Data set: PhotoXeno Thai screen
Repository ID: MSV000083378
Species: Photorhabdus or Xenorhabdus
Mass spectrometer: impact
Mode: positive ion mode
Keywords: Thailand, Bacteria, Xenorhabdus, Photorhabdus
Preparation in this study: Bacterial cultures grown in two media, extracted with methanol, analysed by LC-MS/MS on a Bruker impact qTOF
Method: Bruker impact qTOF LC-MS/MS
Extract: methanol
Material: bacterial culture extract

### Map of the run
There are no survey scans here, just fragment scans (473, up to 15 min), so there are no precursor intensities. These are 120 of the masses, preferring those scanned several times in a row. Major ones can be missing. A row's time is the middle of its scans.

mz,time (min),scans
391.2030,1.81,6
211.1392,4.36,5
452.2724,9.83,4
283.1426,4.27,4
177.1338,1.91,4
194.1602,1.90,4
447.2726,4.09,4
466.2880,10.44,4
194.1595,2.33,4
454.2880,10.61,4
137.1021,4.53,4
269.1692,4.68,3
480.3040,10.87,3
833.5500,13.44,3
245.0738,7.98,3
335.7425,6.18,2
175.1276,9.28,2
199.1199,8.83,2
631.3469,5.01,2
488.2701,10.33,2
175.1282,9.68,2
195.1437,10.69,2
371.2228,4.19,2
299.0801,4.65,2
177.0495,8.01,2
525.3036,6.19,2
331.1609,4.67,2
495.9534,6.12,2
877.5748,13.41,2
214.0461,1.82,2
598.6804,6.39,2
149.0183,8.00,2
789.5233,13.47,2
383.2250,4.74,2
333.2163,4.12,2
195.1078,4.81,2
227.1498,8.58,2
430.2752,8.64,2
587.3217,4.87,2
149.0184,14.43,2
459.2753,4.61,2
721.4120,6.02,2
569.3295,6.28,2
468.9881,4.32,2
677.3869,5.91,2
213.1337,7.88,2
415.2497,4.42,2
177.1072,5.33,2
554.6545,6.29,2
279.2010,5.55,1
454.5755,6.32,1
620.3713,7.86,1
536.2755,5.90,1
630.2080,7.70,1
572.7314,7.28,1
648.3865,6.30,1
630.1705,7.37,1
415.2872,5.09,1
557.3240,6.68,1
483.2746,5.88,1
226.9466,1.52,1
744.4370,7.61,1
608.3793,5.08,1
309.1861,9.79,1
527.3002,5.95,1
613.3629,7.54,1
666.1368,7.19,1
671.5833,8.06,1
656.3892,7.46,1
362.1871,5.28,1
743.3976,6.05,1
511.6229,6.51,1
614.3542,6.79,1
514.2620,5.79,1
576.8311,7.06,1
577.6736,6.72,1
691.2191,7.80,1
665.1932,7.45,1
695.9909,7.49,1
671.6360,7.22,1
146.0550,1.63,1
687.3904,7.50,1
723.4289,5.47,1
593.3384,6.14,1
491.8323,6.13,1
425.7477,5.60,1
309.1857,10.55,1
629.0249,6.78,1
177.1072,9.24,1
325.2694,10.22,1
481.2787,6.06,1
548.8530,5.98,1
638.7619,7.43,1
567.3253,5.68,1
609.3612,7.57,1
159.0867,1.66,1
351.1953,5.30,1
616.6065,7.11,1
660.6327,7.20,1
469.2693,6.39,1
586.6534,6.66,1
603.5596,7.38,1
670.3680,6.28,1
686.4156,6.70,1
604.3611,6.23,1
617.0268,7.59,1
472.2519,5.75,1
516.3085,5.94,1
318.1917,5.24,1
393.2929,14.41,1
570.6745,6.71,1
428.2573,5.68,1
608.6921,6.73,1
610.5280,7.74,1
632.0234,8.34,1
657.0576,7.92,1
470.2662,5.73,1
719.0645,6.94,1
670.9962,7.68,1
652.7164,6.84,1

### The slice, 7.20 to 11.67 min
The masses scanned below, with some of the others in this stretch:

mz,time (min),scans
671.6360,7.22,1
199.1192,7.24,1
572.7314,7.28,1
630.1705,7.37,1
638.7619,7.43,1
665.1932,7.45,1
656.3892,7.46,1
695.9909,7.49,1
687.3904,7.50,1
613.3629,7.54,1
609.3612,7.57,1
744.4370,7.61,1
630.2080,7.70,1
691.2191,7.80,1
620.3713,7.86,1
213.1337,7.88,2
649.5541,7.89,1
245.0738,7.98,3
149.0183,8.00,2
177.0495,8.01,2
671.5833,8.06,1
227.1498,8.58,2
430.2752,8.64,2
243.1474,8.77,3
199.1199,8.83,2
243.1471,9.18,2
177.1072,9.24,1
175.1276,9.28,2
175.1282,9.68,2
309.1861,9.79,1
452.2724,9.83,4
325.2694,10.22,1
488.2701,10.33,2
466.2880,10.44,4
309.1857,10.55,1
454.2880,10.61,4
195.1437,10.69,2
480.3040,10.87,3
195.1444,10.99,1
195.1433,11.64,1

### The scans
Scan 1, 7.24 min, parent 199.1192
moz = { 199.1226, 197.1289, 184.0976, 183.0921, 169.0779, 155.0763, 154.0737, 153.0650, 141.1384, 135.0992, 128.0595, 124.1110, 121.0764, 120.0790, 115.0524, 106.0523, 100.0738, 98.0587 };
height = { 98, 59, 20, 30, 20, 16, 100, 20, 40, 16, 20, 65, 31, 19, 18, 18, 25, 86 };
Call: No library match. No formula scored well.

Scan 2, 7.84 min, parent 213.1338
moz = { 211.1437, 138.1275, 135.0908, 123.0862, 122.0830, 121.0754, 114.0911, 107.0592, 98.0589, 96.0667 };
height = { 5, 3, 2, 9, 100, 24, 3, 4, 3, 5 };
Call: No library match. Ranked ion formulas (unconfirmed): C9H17N4O2+ 0.47.

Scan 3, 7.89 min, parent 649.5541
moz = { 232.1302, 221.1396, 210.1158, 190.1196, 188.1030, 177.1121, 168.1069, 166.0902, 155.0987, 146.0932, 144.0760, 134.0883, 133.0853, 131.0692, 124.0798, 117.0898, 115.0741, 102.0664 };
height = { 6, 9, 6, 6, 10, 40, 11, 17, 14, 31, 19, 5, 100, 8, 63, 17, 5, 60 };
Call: Fragments: 117.0898 C6H13O2+, 115.0741 C6H11O2+. Ion formula probably C37H77O8+. Confidence 0.51.

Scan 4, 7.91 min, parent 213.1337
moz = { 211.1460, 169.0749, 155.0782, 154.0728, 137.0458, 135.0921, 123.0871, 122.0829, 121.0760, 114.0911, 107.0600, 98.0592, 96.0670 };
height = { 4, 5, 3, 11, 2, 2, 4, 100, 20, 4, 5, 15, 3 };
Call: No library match. Ranked ion formulas (unconfirmed): C9H17N4O2+ 0.21.

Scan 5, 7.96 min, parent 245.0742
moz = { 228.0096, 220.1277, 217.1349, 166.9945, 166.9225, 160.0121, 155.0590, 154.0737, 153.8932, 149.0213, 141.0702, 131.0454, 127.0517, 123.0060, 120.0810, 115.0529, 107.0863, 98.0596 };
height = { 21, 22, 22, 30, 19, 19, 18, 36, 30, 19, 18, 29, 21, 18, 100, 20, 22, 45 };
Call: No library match. Ranked ion formulas (unconfirmed): C9H13N2O6+ 0.23; C10H11F2N2O3+ 0.14. Fragments with one fitting formula: 107.0863 C8H11+.

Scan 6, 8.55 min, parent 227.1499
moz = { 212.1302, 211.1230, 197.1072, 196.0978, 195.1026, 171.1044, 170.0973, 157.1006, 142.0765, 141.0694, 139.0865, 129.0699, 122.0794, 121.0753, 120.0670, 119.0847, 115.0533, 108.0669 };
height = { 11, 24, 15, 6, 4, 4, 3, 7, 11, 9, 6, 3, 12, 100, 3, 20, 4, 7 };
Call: Peaks explained: 211.1230 C14H15N2+, 121.0753 C7H9N2+, 119.0847 C9H11+. Likely formula C15H18N2 ([M+H]+, ion C15H19N2+). Confidence 0.80.

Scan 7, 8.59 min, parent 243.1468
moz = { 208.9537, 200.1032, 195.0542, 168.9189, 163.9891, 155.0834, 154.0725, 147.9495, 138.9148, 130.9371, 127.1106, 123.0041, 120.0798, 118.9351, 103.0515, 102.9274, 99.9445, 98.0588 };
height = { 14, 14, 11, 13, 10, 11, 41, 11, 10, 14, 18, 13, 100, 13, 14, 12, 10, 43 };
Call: Ion formula probably C15H19N2O+. This scan alone may not settle the call. Much of the strong signal is not assigned to this ion.

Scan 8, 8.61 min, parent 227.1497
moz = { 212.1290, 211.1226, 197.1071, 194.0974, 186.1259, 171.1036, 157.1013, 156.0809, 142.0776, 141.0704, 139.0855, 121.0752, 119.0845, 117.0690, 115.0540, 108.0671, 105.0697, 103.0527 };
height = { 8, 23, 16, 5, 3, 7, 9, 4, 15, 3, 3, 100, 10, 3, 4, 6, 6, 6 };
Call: Likely formula C15H18N2 ([M+H]+, ion C15H19N2+). Confidence 0.80.

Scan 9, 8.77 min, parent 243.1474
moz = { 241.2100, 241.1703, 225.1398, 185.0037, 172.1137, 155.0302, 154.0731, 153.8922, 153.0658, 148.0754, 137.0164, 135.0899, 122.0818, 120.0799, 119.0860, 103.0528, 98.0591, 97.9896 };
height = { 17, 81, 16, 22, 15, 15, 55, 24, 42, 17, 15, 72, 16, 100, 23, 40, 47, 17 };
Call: Peaks explained: 148.0754 C9H10NO+, 135.0899 C8H11N2+, 120.0799 C8H10N+, 119.0860 C9H11+, 103.0528 C8H7+, 98.0591 C5H8NO+. Ion formula probably C15H19N2O+. Much of the strong signal is not assigned to this ion.

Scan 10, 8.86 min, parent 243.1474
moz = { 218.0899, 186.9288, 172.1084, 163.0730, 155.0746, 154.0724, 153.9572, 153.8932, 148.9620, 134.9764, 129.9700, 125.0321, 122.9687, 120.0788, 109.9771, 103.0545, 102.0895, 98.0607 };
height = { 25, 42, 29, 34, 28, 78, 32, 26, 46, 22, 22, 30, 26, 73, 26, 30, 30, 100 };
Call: Ion formula probably C15H19N2O+. This scan alone may not settle the call. Much of the strong signal is not assigned to this ion.

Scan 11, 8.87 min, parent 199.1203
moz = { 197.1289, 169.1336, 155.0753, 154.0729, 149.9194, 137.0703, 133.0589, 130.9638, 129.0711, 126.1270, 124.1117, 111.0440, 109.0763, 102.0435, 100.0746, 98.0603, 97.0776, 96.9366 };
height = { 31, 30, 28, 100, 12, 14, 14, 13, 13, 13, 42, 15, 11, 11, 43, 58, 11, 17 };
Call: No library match. No formula scored well. Fragments with one fitting formula: 126.1270 C8H16N+, 109.0763 C6H9N2+.

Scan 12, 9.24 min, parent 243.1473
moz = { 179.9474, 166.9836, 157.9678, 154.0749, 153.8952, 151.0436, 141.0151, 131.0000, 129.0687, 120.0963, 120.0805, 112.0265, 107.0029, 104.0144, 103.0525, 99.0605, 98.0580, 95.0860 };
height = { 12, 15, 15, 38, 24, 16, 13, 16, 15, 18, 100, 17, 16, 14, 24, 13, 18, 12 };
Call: Ion formula C15H19N2O+; adduct and structure open. This scan alone may not settle the call. Much of the strong signal is not assigned to this ion.

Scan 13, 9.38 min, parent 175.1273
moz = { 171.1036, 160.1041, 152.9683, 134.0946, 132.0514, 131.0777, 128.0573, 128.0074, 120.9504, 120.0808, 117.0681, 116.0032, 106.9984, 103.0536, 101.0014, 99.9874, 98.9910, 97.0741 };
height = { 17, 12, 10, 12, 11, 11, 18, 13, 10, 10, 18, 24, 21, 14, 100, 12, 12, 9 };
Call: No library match. No formula scored well.

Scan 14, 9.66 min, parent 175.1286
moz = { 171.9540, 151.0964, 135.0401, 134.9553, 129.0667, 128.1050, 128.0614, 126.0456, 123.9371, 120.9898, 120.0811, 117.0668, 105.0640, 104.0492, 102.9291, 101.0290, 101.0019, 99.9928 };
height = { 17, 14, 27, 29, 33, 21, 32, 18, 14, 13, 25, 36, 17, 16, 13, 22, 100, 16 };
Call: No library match. No formula scored well.

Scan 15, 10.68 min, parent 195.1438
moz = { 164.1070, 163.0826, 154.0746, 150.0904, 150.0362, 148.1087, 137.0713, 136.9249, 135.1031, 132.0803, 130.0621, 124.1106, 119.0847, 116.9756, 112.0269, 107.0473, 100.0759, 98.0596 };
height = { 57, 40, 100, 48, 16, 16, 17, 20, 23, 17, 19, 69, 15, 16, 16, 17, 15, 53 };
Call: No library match. No formula scored well.

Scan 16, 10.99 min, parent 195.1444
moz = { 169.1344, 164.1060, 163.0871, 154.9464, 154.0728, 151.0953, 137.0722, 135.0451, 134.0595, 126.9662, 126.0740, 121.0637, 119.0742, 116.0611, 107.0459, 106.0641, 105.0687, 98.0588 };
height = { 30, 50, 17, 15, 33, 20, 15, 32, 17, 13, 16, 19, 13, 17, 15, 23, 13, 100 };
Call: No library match. No formula scored well.

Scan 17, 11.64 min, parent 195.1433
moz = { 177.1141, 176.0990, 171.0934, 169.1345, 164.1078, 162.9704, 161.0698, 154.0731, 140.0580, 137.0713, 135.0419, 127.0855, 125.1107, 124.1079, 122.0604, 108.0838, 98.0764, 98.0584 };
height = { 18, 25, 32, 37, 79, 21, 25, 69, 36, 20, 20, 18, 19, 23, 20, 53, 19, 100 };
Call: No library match. No formula scored well.

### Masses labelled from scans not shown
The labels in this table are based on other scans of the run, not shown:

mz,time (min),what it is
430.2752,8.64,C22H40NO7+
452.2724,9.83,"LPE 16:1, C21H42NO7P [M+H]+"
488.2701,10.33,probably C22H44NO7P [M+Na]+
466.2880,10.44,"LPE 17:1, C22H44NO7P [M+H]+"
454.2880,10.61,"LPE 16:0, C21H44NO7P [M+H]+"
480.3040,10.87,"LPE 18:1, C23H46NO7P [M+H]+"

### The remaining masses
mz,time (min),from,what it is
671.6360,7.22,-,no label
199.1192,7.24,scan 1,no label
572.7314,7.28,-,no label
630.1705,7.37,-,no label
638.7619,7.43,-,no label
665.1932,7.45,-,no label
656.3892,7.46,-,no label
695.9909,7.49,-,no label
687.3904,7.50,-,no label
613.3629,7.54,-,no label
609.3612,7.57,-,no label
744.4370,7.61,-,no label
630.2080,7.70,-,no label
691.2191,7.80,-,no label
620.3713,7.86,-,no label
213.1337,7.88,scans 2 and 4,no label
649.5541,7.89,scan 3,tentatively C37H77O8+
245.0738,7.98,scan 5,no label
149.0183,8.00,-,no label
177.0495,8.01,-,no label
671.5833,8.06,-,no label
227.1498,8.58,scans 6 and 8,probably C15H18N2 [M+H]+
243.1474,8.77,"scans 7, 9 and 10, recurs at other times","tentatively C15H19N2O+ (the spectrum may be mixed) (perhaps background, or a peak's tail)"
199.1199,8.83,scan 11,no label
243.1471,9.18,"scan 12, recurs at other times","probably C15H19N2O+ (the spectrum may be mixed) (perhaps background, or a peak's tail)"
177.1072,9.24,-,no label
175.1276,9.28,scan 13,no label
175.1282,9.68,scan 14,no label
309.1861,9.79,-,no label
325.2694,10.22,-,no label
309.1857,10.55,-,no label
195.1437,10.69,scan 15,no label
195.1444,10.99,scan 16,no label
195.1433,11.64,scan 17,no label